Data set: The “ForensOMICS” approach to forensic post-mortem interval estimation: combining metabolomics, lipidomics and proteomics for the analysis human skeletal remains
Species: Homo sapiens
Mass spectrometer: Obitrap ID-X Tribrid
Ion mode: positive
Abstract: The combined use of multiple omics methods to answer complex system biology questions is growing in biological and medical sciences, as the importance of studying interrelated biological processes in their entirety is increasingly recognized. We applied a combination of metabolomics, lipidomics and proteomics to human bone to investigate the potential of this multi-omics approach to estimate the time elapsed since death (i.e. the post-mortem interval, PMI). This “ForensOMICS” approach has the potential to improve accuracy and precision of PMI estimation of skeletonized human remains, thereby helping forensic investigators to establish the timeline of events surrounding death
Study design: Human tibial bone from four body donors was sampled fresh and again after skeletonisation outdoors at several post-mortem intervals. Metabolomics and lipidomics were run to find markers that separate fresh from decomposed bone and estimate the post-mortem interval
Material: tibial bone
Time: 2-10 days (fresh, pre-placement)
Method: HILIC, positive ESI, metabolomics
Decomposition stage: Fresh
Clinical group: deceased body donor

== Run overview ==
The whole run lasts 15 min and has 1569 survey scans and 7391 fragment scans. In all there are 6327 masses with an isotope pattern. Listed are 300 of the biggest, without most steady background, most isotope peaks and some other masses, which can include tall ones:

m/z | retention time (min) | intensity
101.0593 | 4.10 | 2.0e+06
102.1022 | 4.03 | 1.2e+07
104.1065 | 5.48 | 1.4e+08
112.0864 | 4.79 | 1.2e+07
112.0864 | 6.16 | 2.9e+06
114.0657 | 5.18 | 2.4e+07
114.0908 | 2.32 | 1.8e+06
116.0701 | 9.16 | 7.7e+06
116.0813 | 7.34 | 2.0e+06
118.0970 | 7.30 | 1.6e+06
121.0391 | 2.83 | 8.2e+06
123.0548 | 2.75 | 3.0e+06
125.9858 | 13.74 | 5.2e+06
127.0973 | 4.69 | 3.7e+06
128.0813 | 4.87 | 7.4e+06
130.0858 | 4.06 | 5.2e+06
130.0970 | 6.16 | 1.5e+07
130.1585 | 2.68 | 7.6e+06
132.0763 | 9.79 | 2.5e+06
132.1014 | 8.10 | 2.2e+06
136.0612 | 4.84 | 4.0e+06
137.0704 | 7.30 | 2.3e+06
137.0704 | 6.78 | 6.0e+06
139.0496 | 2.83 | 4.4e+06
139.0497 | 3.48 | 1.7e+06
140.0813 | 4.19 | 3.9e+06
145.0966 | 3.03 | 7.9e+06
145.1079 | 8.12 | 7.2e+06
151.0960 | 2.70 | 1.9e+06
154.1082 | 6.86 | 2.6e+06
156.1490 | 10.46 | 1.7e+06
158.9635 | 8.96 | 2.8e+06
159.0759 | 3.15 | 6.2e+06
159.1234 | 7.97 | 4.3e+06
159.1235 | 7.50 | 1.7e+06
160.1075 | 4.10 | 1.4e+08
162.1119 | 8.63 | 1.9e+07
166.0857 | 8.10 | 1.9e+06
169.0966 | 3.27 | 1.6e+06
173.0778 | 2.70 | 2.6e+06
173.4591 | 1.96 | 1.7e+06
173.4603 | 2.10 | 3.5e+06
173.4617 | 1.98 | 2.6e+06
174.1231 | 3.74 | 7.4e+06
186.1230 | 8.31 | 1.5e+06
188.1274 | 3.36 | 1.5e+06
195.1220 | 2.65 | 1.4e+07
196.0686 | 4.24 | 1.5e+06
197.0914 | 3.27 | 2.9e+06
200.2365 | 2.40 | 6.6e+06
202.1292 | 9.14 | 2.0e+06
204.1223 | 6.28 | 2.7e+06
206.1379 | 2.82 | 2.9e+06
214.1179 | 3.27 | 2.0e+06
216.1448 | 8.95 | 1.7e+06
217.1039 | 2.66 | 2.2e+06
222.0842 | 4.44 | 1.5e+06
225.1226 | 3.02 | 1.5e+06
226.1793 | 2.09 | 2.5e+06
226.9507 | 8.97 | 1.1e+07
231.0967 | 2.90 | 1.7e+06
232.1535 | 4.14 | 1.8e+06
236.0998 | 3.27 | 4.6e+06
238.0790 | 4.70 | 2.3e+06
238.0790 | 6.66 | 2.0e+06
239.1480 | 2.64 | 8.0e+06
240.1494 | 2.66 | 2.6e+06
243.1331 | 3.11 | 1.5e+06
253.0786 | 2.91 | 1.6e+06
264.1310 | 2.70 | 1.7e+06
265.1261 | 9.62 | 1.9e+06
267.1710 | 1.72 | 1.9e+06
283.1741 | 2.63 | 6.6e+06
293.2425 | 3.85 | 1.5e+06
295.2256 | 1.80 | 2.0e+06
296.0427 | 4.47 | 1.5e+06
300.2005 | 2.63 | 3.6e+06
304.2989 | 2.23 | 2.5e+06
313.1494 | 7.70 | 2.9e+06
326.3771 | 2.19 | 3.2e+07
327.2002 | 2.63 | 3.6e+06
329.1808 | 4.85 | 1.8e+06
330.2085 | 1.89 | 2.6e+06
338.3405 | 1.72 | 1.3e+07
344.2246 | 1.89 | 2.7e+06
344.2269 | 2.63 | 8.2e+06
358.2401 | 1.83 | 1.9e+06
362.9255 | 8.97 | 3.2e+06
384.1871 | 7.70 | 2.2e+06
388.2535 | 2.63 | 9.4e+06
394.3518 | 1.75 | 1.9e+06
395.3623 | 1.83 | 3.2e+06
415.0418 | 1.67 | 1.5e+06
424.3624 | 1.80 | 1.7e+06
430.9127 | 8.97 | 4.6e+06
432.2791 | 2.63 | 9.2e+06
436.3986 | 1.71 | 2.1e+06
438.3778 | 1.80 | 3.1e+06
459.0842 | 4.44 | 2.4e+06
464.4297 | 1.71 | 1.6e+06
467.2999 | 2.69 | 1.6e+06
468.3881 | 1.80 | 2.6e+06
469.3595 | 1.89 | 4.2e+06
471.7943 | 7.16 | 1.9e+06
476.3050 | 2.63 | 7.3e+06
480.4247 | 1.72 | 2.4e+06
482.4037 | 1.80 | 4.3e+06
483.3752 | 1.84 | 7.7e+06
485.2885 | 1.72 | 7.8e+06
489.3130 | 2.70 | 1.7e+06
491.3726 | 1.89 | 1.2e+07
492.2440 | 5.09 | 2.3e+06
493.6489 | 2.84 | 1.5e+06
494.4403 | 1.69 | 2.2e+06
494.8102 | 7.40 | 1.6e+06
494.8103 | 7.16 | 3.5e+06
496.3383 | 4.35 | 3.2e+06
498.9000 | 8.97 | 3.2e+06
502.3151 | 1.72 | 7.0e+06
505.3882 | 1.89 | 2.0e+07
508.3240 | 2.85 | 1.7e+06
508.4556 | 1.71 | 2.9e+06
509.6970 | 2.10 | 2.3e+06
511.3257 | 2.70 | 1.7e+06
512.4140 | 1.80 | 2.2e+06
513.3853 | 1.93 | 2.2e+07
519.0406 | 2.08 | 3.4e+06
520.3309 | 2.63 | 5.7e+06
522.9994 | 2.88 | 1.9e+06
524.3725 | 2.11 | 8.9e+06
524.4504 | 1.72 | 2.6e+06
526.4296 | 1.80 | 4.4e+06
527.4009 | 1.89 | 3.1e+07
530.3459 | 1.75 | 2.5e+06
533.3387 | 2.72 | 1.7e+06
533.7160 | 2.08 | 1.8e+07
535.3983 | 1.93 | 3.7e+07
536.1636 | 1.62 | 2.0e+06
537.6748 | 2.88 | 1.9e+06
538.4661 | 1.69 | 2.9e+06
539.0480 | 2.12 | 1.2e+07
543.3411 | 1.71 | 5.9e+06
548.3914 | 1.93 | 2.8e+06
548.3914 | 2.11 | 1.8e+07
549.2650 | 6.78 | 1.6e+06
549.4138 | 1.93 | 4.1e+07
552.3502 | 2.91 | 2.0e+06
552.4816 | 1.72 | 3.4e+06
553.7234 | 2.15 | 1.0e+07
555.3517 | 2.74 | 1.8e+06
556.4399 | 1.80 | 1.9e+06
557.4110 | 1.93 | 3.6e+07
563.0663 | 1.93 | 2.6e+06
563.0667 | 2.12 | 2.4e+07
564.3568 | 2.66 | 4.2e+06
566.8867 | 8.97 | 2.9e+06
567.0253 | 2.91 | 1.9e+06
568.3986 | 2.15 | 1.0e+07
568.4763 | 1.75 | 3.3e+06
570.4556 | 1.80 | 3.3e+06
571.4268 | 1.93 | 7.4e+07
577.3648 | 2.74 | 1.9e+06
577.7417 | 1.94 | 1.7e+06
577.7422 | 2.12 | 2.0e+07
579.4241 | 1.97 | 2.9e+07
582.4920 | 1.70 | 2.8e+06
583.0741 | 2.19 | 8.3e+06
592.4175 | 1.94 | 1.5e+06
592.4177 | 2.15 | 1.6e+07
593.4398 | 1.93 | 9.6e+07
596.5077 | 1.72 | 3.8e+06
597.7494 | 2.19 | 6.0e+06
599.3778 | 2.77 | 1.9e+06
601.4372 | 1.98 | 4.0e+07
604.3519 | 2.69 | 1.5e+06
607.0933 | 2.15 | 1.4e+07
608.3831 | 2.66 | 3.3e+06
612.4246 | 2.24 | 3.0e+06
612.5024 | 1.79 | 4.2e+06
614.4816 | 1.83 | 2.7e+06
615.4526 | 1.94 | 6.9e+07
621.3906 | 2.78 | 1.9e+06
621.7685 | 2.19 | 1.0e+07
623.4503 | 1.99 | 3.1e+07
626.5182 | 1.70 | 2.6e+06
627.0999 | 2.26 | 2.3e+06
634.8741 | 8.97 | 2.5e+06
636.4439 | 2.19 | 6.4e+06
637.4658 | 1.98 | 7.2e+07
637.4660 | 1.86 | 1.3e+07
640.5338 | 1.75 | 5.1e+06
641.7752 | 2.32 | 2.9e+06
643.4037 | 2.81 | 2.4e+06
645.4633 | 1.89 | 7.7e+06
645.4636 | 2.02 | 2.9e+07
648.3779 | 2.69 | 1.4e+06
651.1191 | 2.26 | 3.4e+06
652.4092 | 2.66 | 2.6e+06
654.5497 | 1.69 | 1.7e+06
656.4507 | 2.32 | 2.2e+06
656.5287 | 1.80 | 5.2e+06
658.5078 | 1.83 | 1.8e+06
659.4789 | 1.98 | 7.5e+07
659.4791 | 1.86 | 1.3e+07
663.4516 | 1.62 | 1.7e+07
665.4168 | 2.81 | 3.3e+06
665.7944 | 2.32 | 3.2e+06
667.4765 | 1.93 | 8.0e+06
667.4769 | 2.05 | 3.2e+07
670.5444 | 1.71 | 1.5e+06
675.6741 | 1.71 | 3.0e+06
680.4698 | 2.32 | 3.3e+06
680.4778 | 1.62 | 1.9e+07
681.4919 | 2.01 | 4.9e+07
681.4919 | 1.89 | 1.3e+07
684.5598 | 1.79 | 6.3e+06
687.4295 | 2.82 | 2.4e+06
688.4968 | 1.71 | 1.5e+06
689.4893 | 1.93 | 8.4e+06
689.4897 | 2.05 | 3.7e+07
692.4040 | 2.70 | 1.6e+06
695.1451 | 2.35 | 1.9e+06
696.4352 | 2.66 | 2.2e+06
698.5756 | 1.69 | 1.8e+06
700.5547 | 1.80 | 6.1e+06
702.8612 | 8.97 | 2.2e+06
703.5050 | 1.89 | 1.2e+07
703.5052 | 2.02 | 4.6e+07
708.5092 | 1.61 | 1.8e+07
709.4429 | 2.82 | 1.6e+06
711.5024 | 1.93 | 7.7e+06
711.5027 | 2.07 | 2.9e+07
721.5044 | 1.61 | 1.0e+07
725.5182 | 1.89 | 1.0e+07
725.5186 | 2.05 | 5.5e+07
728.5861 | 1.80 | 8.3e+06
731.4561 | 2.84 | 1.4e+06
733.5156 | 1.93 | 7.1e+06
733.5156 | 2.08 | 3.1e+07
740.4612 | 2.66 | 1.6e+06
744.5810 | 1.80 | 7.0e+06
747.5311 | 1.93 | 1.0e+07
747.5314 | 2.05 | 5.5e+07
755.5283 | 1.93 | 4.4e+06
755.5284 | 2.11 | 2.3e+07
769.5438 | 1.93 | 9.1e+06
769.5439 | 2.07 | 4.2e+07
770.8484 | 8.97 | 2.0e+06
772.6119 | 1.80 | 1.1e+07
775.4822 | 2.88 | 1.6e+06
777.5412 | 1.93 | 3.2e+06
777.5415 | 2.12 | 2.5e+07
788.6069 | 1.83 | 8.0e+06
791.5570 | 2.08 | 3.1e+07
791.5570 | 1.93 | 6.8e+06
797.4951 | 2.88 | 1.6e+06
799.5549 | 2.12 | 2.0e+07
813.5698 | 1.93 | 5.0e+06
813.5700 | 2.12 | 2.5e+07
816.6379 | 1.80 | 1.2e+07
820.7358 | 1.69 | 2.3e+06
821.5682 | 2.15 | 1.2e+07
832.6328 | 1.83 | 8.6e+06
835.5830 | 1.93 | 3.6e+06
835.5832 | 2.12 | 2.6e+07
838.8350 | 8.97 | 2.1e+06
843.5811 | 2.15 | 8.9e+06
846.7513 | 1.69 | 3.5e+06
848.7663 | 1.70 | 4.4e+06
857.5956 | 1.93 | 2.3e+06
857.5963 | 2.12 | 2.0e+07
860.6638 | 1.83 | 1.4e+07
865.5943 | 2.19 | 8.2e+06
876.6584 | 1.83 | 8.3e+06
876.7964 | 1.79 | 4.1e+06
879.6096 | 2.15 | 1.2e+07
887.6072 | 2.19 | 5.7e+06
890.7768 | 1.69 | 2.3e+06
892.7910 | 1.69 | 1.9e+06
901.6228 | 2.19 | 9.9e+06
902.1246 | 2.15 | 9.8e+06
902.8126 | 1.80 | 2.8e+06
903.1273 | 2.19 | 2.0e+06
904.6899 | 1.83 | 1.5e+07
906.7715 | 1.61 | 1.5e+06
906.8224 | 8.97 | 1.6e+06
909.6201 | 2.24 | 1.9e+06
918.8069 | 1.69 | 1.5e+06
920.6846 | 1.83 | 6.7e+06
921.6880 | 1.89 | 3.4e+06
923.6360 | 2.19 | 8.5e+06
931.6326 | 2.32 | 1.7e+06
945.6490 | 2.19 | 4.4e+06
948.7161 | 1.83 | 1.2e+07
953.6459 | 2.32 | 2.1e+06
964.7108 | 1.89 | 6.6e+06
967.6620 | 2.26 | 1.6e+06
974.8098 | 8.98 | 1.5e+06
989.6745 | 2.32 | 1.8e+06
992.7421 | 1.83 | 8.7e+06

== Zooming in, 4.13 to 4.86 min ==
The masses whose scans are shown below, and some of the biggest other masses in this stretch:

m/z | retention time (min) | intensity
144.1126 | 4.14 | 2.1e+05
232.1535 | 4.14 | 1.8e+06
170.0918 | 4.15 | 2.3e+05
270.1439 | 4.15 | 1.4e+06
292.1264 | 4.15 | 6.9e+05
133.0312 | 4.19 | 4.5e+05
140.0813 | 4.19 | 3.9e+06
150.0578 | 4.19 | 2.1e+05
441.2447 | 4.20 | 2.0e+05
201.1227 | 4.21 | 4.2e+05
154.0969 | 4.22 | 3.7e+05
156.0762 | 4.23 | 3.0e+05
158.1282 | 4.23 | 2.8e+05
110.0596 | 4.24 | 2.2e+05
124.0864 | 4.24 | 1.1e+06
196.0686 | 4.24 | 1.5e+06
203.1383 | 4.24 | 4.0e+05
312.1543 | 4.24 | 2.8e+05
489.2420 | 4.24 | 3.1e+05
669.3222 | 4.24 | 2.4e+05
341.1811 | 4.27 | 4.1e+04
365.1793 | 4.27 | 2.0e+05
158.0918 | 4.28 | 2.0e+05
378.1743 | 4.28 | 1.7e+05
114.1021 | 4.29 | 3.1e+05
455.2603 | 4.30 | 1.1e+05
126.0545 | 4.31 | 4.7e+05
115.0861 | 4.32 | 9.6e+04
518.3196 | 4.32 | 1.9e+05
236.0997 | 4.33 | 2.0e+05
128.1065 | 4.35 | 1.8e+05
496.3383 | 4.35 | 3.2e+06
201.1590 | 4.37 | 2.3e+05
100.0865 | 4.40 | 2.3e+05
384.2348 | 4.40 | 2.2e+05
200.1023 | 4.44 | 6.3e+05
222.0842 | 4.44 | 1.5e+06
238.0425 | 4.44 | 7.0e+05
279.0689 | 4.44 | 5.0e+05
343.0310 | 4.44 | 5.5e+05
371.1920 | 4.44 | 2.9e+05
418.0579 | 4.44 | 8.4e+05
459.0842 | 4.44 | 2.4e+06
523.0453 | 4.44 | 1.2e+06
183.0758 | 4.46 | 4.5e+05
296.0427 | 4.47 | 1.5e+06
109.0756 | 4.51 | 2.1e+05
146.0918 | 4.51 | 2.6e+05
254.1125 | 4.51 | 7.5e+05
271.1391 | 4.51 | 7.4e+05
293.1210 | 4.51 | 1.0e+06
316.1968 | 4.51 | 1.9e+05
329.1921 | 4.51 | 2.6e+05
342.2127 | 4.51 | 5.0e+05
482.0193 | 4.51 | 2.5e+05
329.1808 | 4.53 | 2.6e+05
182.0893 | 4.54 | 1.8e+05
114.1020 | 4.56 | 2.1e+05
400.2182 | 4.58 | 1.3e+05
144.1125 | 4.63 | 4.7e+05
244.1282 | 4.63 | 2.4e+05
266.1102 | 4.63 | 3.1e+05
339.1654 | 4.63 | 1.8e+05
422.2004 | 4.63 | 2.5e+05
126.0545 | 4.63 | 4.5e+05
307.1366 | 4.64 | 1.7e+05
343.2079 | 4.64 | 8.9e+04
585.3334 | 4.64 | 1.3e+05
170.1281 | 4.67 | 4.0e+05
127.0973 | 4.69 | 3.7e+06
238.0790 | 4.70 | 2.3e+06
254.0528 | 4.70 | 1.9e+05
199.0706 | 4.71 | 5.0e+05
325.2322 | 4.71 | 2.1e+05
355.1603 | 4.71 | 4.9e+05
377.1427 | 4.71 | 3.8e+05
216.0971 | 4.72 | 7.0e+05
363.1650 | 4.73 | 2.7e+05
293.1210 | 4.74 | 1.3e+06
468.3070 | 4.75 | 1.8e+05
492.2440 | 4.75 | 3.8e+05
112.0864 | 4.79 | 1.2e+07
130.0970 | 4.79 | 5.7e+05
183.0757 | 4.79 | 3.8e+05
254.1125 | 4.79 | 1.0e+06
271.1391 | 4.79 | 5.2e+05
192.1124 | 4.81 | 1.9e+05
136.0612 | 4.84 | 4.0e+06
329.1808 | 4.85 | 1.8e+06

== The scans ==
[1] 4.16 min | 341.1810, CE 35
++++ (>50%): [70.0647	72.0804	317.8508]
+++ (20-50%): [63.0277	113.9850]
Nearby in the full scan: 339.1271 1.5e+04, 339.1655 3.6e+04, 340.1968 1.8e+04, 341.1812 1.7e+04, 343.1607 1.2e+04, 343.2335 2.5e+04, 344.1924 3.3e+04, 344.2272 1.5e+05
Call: The ion is C15H25N4O5+. Another ion of the same compound would help confirm this.
Annotated peaks:
  70.0647: C4H8N+
  72.0804: C4H10N+

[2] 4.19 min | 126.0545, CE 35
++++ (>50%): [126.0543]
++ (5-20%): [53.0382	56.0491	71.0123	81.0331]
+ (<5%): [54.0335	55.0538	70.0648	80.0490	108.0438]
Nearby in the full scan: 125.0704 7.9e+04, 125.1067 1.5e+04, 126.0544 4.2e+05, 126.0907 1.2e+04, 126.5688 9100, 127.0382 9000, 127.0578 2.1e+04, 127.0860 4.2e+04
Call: Ion C6H8NO2+, likely [M+H]+ of C6H7NO2; structure open.
Annotated peaks:
  53.0382: C4H5+ (C2H3NO2 lost)
  54.0335: C3H4N+ (C3H4O2 lost)
  55.0538: C4H7+ (C2HNO2 lost)
  56.0491: C3H6N+ (C3H2O2 lost)
  70.0648: C4H8N+ (C2O2 lost)
  71.0123: C3H3O2+ (C3H5N lost)
  80.0490: C5H6N+ (CH2O2 lost)
  81.0331: C5H5O+ (CH3NO lost)
  108.0438: C6H6NO+ (H2O lost)
  126.0543: precursor
Candidates for C6H7NO2 [M+H]+, with the chance of each:
  2-methyl-4H-1,4-oxazepin-5-one, CC1=CNC(=O)C=CO1: 6%
  Cc1occc(=O)c1N (in silico): 4%
  Cc1c(N)occc1=O (in silico): 3%
  something else: 87%

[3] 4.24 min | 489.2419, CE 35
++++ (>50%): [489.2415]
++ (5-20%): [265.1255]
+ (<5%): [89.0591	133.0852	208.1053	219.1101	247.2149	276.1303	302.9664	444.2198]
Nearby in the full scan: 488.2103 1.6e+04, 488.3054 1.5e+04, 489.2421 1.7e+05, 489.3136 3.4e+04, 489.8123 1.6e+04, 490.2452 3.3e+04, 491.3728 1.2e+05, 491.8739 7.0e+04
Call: Losses from the precursor: CH3NO to 444.2198. No confident formula. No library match.

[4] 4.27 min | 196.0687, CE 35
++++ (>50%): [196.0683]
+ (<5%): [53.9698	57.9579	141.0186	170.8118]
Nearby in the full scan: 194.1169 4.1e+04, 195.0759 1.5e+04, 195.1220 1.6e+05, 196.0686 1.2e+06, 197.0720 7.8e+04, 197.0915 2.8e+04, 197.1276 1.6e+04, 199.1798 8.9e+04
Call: Ion formula probably C6H11N3NaO3+. Another ion of the same compound would help confirm this.

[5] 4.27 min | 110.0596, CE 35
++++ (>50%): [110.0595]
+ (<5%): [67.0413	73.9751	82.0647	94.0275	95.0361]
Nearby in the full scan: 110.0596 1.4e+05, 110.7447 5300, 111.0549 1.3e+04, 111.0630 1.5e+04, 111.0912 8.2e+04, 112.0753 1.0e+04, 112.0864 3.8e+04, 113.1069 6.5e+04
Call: Ion C6H8NO+, likely [M+H]+ of C6H7NO; structure open.
Annotated peaks:
  82.0647: C5H8N+ (CO lost)
  94.0275: C5H4NO+ (CH4 lost)
  95.0361: C5H5NO+•
  110.0595: precursor
Candidates for C6H7NO [M+H]+, with the chance of each:
  1-Methyl-2-pyridone, Cn1ccccc1=O: 37%
  Cn1cccc1C=O: 5%
  something else: 58%

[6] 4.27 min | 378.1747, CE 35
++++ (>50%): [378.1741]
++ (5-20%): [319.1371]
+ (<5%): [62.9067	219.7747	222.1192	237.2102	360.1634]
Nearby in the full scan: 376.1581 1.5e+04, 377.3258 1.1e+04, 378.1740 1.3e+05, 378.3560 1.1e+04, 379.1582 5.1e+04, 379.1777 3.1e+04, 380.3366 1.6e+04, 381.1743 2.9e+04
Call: [M+H]+ of C16H27NO9; best candidate, uncertain: COCCOCCOCCOCCOCCC(=O)ON1C(=O)CCC1=O. A better scan would help confirm this.
Annotated peaks:
  319.1371: C14H23O8+ (C2H5NO lost)
  360.1634: C16H26NO8+ (H2O lost)
  378.1741: precursor
Candidates for C16H27NO9 [M+H]+, with the chance of each:
  COCCOCCOCCOCCOCCC(=O)ON1C(=O)CCC1=O: 56%
  something else: 44%

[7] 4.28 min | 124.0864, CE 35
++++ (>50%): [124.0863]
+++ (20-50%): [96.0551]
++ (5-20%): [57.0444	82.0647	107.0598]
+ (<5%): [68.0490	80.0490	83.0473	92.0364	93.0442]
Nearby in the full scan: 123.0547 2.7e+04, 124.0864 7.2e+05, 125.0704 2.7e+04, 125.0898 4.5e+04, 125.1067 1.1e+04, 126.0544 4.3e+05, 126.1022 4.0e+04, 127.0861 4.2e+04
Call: The ion is C6H10N3+.
Annotated peaks:
  57.0444: C2H5N2+ (C4H5N lost)
  68.0490: C4H6N+ (C2H4N2 lost)
  80.0490: C5H6N+ (CH4N2 lost)
  82.0647: C5H8N+ (CH2N2 lost)
  92.0364: C5H4N2+•
  93.0442: C5H5N2+ (CH5N lost)
  96.0551: C4H6N3+ (C2H4 lost)
  107.0598: C6H7N2+ (NH3 lost)
  124.0863: precursor

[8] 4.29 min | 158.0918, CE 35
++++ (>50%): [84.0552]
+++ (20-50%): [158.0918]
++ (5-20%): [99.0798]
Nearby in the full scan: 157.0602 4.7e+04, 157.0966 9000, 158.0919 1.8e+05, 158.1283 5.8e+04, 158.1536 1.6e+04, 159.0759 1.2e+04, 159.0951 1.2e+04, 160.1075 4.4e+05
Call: Ion C6H12N3O2+, likely [M+H]+ of C6H11N3O2; structure open.
Annotated peaks:
  84.0552: C3H6N3+ (C3H6O2 lost)
  158.0918: precursor

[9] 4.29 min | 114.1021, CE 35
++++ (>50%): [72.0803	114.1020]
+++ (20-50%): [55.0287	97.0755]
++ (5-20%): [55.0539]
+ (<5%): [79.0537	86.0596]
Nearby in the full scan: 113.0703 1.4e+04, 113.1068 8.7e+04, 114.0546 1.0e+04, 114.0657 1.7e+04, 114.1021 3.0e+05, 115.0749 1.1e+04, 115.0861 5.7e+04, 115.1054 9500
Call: Ion C5H12N3+, likely [M+H]+ of C5H11N3; structure open.
Annotated peaks:
  55.0287: C2H3N2+ (C3H9N lost)
  55.0539: C4H7+ (CH5N3 lost)
  72.0803: C4H10N+ (CH2N2 lost)
  97.0755: C5H9N2+ (NH3 lost)
  114.1020: precursor
Candidates for C5H11N3 [M+H]+, with the chance of each:
  2-but-3-enylguanidine, C=CCCN=C(N)N: 5%
  pyrrolidine-1-carboximidamide, N=C(N)N1CCCC1: 5%
  4,5,6,7-tetrahydro-1H-1,3-diazepin-2-amine, NC1=NCCCCN1: 3%
  something else: 87%

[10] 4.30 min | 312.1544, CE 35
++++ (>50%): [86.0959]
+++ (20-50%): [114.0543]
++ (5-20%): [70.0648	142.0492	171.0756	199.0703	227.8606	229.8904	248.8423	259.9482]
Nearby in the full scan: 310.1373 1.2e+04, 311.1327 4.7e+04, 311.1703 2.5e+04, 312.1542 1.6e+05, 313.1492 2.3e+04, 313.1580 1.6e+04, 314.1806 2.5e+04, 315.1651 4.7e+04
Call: Ion formula probably C14H22N3O5+.
Annotated peaks:
  70.0648: C4H8N+
  86.0959: C5H12N+
  114.0543: C5H8NO2+
  142.0492: C6H8NO3+
  171.0756: C7H11N2O3+
  199.0703: C8H11N2O4+

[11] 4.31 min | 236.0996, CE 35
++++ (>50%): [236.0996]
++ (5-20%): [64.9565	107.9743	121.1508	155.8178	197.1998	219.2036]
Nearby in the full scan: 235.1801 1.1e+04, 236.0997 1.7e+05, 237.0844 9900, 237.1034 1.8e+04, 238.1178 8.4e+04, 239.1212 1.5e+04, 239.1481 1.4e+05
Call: The ion is C9H15N3NaO3+. Another ion of the same compound would help confirm this.

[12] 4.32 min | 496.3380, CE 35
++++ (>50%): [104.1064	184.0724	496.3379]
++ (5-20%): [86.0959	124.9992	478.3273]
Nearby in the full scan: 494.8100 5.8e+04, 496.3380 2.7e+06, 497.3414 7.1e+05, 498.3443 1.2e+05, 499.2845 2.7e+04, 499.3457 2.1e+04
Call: Level 3: LPC 16:0 | C24H50NO7P | [M+H]+. Branching and the place of the chain on the backbone are not determined.
Annotated peaks:
  86.0959: C5H12N+
  104.1064: C5H14NO+
  124.9992: C2H6O4P+
  184.0724: C5H15NO4P+
  478.3273: C24H49NO6P+ (H2O lost)
  496.3379: precursor

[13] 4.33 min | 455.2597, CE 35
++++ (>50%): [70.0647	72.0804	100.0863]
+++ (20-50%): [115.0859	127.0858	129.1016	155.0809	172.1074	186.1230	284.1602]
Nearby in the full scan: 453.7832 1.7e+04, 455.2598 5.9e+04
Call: No confident formula. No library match.

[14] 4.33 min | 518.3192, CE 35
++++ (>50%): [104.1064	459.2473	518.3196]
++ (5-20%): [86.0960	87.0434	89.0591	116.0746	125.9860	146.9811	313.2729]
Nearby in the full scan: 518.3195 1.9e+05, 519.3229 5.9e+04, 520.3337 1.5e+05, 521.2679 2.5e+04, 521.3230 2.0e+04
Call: Elutes with scan 12, and together they fit one molecule, C24H50NO7P, as [M+H]+ there and [M+Na]+ here. LPC 16:0, C24H50NO7P, [M+Na]+ (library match). The spectrum gives chain length, not branching or attachment site. (lysophosphatidylcholine).
Annotated peaks:
  86.0960: C5H12N+
  104.1064: C5H14NO+
  146.9811: C2H5NaO4P+
  313.2729: C19H37O3+
  518.3196: precursor

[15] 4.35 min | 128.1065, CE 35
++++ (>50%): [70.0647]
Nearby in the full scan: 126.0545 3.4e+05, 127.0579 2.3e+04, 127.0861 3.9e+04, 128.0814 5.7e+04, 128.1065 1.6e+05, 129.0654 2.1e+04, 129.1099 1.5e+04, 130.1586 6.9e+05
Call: Ion C7H14NO+, likely [M+H]+ of C7H13NO; structure open.
Annotated peaks:
  70.0647: C4H8N+ (C3H6O lost)
Candidates for C7H13NO [M+H]+, with the chance of each:
  1-[(2R)-Pyrrolidin-2-yl]propan-2-one, CC(=O)CC1CCCN1: 20%
  something else: 80%

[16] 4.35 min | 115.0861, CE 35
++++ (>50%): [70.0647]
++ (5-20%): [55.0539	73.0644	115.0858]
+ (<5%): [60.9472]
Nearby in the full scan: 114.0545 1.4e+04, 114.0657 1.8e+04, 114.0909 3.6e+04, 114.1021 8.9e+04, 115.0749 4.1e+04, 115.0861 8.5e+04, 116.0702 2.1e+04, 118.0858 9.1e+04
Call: The ion is C5H11N2O+. Possibly formed in the source.
Annotated peaks:
  55.0539: C4H7+ (CH4N2O lost)
  70.0647: C4H8N+ (CH3NO lost)
  73.0644: C4H9O+ (CH2N2 lost)
  115.0858: precursor

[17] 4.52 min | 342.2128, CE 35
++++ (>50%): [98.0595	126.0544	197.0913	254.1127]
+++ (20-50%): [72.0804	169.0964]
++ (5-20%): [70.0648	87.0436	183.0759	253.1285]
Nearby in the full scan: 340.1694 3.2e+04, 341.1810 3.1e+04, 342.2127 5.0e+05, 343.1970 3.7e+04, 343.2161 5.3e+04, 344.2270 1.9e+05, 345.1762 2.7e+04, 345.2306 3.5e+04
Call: No confident formula. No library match.

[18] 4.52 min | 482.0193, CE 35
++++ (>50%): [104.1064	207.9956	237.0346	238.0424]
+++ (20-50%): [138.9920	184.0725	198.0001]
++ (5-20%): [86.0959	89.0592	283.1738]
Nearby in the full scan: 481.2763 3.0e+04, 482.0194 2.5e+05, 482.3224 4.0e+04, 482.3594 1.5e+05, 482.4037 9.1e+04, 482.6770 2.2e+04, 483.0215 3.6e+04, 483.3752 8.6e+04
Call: Formula candidates: C10H18N3O15P2+, score 0.15. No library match. The spectrum may be mixed.

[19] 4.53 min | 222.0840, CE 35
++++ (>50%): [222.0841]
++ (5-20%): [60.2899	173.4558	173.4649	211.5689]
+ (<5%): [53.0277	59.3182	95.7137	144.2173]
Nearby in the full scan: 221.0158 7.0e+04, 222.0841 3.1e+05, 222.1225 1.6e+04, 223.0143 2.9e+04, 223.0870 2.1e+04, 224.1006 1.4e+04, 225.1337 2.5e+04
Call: The ion is C8H13N3NaO3+. Another ion of the same compound would help confirm this.

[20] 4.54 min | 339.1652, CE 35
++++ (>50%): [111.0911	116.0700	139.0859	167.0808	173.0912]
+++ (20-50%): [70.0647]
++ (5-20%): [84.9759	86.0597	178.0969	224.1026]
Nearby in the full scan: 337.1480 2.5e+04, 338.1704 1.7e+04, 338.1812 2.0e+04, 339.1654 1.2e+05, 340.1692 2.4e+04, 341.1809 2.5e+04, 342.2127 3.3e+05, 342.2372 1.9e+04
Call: Ion C15H23N4O5+, likely [M+H]+ of C15H22N4O5; structure open.
Annotated peaks:
  70.0647: C4H8N+
  86.0597: C4H8NO+
  111.0911: C6H11N2+
  116.0700: C5H10NO2+
  139.0859: C7H11N2O+
  167.0808: C8H11N2O2+
  173.0912: C7H13N2O3+
  178.0969: C9H12N3O+
  224.1026: C10H14N3O3+

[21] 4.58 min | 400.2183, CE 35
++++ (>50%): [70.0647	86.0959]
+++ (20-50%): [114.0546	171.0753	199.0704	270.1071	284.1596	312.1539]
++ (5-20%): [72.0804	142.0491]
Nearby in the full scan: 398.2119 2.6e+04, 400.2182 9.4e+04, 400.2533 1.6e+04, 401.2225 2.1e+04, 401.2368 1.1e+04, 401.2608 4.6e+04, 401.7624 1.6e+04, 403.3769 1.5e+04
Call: No confident formula. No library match.

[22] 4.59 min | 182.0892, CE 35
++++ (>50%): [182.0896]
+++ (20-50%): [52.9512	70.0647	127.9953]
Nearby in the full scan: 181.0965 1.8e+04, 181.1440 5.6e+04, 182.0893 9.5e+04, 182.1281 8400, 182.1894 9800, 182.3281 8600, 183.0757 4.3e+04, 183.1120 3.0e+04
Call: Ion formula probably C6H13N3NaO2+. Another ion of the same compound would help confirm this.

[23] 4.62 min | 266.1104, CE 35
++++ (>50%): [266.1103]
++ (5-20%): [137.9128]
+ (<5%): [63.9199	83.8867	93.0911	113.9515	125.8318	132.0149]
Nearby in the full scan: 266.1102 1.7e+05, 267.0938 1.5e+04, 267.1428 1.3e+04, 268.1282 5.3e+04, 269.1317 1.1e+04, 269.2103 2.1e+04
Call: The ion is C10H17N3NaO4+. Another ion of the same compound would help confirm this.

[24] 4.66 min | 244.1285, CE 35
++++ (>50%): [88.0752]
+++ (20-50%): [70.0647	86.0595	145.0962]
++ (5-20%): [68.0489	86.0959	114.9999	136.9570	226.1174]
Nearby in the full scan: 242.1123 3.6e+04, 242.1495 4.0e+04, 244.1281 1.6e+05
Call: The ion is C10H18N3O4+.
Annotated peaks:
  68.0489: C4H6N+
  70.0647: C4H8N+
  86.0595: C4H8NO+
  86.0959: C5H12N+
  88.0752: C4H10NO+
  145.0962: C6H13N2O2+ (C4H5NO2 lost)
  226.1174: C10H16N3O3+ (H2O lost)
Candidates for C10H17N3O4 [M+H]+, with the chance of each:
  CC(=O)NCC(=O)NCC(=O)N1CCOCC1 (in silico): 14%
  something else: 86%

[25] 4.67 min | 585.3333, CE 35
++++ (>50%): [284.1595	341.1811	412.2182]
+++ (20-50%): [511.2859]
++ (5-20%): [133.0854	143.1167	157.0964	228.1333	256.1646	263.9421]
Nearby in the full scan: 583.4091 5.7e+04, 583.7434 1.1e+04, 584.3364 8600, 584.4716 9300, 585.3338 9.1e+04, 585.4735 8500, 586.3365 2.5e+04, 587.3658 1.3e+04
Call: No confident formula. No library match.

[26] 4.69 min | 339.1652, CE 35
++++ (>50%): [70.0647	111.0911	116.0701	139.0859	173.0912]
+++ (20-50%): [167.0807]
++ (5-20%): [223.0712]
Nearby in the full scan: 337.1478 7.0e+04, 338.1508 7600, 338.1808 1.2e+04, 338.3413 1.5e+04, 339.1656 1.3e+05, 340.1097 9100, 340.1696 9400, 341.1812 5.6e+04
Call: Ion C15H23N4O5+, likely [M+H]+ of C15H22N4O5; structure open.
Annotated peaks:
  70.0647: C4H8N+
  111.0911: C6H11N2+
  116.0701: C5H10NO2+
  139.0859: C7H11N2O+
  167.0807: C8H11N2O2+
  173.0912: C7H13N2O3+

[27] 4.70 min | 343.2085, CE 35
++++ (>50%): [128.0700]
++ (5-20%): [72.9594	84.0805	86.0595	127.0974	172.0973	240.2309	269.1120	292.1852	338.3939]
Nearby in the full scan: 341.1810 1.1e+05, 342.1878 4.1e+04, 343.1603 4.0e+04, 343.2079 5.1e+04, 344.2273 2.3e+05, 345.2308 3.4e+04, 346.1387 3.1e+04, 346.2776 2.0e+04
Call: No confident formula. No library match.

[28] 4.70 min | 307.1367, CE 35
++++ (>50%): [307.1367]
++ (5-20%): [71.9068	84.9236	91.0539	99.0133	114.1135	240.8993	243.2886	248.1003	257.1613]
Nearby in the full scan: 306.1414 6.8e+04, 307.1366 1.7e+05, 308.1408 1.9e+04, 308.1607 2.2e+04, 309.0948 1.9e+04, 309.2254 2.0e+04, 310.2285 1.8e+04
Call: The ion is C12H20N4NaO4+. Another ion of the same compound would help confirm this.

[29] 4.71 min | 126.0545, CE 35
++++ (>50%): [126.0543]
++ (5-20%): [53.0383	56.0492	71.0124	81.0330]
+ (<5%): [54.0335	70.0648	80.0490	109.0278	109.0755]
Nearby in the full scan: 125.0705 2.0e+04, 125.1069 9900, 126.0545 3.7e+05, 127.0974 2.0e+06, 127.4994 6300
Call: The ion is C6H8NO2+.
Annotated peaks:
  53.0383: C4H5+ (C2H3NO2 lost)
  54.0335: C3H4N+ (C3H4O2 lost)
  56.0492: C3H6N+ (C3H2O2 lost)
  70.0648: C4H8N+ (C2O2 lost)
  71.0124: C3H3O2+ (C3H5N lost)
  80.0490: C5H6N+ (CH2O2 lost)
  81.0330: C5H5O+ (CH3NO lost)
  109.0278: C6H5O2+ (NH3 lost)
  126.0543: precursor

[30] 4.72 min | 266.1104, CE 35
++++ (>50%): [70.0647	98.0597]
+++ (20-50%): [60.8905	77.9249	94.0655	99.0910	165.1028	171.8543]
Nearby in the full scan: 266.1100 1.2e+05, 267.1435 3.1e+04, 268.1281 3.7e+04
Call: Ion C10H17N3NaO4+, likely [M+Na]+ of C10H17N3O4; structure open. Likely class: Carboxylic acids and derivatives. Another ion of the same compound would help confirm this.
Annotated peaks:
  70.0647: C4H8N+
  94.0655: C6H8N+
  98.0597: C5H8NO+
  99.0910: C5H11N2+

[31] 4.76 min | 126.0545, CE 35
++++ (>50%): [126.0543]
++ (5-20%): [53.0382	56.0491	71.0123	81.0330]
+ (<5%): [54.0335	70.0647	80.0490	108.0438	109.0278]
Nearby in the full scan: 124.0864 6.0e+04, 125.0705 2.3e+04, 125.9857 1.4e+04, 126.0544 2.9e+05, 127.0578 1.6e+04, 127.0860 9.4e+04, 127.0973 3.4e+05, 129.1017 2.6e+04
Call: The ion is C6H8NO2+.
Annotated peaks:
  53.0382: C4H5+ (C2H3NO2 lost)
  54.0335: C3H4N+ (C3H4O2 lost)
  56.0491: C3H6N+ (C3H2O2 lost)
  70.0647: C4H8N+ (C2O2 lost)
  71.0123: C3H3O2+ (C3H5N lost)
  80.0490: C5H6N+ (CH2O2 lost)
  81.0330: C5H5O+ (CH3NO lost)
  108.0438: C6H6NO+ (H2O lost)
  109.0278: C6H5O2+ (NH3 lost)
  126.0543: precursor

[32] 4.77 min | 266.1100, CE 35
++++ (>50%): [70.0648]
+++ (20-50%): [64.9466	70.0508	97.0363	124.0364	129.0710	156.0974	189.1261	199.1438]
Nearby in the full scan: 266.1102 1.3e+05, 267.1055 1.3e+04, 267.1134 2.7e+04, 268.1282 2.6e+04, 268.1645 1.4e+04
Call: The ion is C10H17N3NaO4+. Another ion of the same compound would help confirm this.

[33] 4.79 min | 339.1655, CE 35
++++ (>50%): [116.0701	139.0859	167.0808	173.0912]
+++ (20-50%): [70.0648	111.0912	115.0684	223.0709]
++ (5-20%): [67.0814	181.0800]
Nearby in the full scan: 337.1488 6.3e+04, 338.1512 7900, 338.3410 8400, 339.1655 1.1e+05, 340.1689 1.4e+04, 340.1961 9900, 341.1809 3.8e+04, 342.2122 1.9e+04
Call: Ion C15H23N4O5+, likely [M+H]+ of C15H22N4O5; structure open.
Annotated peaks:
  70.0648: C4H8N+
  111.0912: C6H11N2+
  116.0701: C5H10NO2+
  139.0859: C7H11N2O+
  167.0808: C8H11N2O2+
  173.0912: C7H13N2O3+
  181.0800: C5H13N2O5+
  223.0709: C10H11N2O4+

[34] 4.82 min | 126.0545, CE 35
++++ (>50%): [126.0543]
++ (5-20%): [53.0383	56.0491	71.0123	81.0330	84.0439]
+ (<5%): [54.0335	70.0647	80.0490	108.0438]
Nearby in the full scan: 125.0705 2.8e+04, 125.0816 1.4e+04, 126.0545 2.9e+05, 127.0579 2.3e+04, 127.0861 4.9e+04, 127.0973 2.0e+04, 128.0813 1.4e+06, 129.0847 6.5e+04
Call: The ion is C6H8NO2+.
Annotated peaks:
  53.0383: C4H5+ (C2H3NO2 lost)
  54.0335: C3H4N+ (C3H4O2 lost)
  56.0491: C3H6N+ (C3H2O2 lost)
  70.0647: C4H8N+ (C2O2 lost)
  71.0123: C3H3O2+ (C3H5N lost)
  80.0490: C5H6N+ (CH2O2 lost)
  81.0330: C5H5O+ (CH3NO lost)
  84.0439: C4H6NO+ (C2H2O lost)
  108.0438: C6H6NO+ (H2O lost)
  126.0543: precursor

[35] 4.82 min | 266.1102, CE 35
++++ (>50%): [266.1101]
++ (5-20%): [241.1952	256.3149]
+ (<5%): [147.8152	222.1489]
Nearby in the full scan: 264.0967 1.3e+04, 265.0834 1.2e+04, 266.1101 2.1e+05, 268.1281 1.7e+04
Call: The ion is C10H17N3NaO4+. Another ion of the same compound would help confirm this.

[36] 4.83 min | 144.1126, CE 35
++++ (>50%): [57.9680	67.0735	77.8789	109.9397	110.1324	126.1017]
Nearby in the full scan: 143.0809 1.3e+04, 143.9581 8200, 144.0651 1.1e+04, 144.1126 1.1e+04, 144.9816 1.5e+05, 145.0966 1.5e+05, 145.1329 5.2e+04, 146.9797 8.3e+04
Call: Ion formula probably C6H14N3O+. Much of the strong signal is not assigned to this ion. The spectrum may be mixed.

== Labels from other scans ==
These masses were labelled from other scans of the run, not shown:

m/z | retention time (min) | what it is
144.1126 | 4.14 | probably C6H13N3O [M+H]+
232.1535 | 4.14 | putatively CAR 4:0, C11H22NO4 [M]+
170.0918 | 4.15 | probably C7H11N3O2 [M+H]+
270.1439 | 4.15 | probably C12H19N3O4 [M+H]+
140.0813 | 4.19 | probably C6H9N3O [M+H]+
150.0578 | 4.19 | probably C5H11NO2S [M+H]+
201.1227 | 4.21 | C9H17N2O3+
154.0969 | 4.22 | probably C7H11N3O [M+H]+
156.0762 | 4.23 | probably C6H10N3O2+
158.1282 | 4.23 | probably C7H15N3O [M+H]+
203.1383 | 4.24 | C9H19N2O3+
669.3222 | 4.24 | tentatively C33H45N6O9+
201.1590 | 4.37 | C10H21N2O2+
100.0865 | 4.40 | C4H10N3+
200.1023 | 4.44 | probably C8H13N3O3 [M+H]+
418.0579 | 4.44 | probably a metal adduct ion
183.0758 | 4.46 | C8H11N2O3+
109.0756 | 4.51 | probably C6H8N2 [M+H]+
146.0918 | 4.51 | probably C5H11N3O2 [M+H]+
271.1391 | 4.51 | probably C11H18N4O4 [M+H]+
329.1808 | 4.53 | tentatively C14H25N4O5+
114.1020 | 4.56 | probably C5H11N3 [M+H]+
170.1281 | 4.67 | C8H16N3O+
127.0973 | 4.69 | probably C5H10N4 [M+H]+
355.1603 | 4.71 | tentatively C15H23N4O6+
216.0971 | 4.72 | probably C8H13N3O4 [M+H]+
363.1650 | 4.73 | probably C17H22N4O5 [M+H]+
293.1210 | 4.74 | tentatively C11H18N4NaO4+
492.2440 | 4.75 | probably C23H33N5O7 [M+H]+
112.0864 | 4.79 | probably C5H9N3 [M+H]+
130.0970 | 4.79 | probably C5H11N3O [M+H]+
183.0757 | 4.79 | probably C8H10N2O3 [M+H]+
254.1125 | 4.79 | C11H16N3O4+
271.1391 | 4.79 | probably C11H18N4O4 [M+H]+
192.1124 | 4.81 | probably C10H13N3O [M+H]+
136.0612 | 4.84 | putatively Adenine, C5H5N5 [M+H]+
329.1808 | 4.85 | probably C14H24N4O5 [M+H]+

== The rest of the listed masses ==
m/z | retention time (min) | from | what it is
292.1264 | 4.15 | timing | probably [M+Na]+ of the molecule that gives 270.1439 (C12H19N3O4)
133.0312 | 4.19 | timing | probably [M+H-NH3]+ of the molecule that gives 150.0578 (C5H11NO2S)
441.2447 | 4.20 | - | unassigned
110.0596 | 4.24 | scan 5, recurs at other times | probably C6H7NO [M+H]+ (perhaps background, or a peak's tail)
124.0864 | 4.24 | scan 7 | C6H10N3+
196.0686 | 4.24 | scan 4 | tentatively C6H11N3NaO3+
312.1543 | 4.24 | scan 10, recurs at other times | tentatively C14H22N3O5+ (perhaps background, or a peak's tail)
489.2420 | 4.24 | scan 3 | unassigned
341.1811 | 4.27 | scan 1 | probably C15H25N4O5+
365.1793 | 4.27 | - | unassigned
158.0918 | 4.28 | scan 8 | probably C6H11N3O2 [M+H]+
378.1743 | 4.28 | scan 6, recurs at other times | tentatively COCCOCCOCCOCCOCCC(=O)ON1C(=O)CCC1=O, C16H27NO9 [M+H]+, usually a lab contaminant (perhaps background, or a peak's tail)
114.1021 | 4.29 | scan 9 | probably C5H11N3 [M+H]+
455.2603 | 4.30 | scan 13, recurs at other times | unassigned (perhaps background, or a peak's tail)
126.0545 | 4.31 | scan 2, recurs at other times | probably C6H7NO2 [M+H]+ (perhaps background, or a peak's tail)
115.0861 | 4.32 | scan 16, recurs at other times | C5H11N2O+ (perhaps background, or a peak's tail)
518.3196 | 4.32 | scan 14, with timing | probably [M+Na]+ of the molecule that gives 496.3383 (LPC 16:0)
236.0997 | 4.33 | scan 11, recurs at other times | probably C9H15N3NaO3+ (perhaps background, or a peak's tail)
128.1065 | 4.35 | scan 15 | probably C7H13NO [M+H]+
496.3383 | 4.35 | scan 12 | LPC 16:0, C24H50NO7P [M+H]+
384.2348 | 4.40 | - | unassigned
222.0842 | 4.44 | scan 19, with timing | probably [M+Na]+ of the molecule that gives 200.1023 (C8H13N3O3)
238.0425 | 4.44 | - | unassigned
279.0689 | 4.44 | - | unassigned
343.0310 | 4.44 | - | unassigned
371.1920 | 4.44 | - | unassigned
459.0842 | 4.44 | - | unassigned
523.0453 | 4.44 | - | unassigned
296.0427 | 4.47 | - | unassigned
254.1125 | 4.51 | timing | probably [M+H-NH3]+ of the molecule that gives 271.1391 (C11H18N4O4)
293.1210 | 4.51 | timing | probably [M+Na]+ of the molecule that gives 271.1391 (C11H18N4O4)
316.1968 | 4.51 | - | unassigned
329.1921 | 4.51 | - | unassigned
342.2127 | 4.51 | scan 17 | unassigned
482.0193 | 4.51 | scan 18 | unassigned
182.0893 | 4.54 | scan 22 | tentatively C6H13N3NaO2+
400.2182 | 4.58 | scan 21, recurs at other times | unassigned (perhaps background, or a peak's tail)
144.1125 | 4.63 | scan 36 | tentatively C6H14N3O+ (the spectrum may be mixed)
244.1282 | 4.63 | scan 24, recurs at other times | C10H18N3O4+ (perhaps background, or a peak's tail)
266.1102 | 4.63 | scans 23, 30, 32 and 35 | probably C10H17N3O4 [M+Na]+
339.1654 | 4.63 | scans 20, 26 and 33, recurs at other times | probably C15H22N4O5 [M+H]+ (perhaps background, or a peak's tail)
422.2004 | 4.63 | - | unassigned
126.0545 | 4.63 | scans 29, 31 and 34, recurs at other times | C6H8NO2+ (perhaps background, or a peak's tail)
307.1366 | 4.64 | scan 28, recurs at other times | probably C12H20N4NaO4+ (perhaps background, or a peak's tail)
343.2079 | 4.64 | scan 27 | unassigned
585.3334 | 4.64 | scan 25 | unassigned
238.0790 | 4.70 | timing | probably [M+Na]+ of the molecule that gives 216.0971 (C8H13N3O4)
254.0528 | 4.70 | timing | probably [M+K]+ of the molecule that gives 216.0971 (C8H13N3O4)
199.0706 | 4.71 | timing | probably [M+H-NH3]+ of the molecule that gives 216.0971 (C8H13N3O4)
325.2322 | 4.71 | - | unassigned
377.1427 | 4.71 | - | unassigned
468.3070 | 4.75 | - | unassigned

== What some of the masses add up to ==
- At 4.15 min, 2 masses probably come from one molecule, C12H19N3O4: 270.1439 [M+H]+ and 292.1264 [M+Na]+.
- At 4.19 min, 2 masses probably come from one molecule, C5H11NO2S: 150.0578 [M+H]+ and 133.0312 [M+H-NH3]+.
- At 4.35 min, 2 masses probably come from one molecule, LPC 16:0 (C24H50NO7P): 496.3383 [M+H]+ and 518.3196 [M+Na]+.
- At 4.44 min, 2 masses probably come from one molecule, C8H13N3O3: 200.1023 [M+H]+ and 222.0842 [M+Na]+.
- At 4.51 min, 3 masses probably come from one molecule, C11H18N4O4: 271.1391 [M+H]+, 293.1210 [M+Na]+ and 254.1125 [M+H-NH3]+.
- At 4.72 min, 4 masses probably come from one molecule, C8H13N3O4: 216.0971 [M+H]+, 238.0790 [M+Na]+, 254.0528 [M+K]+ and 199.0706 [M+H-NH3]+.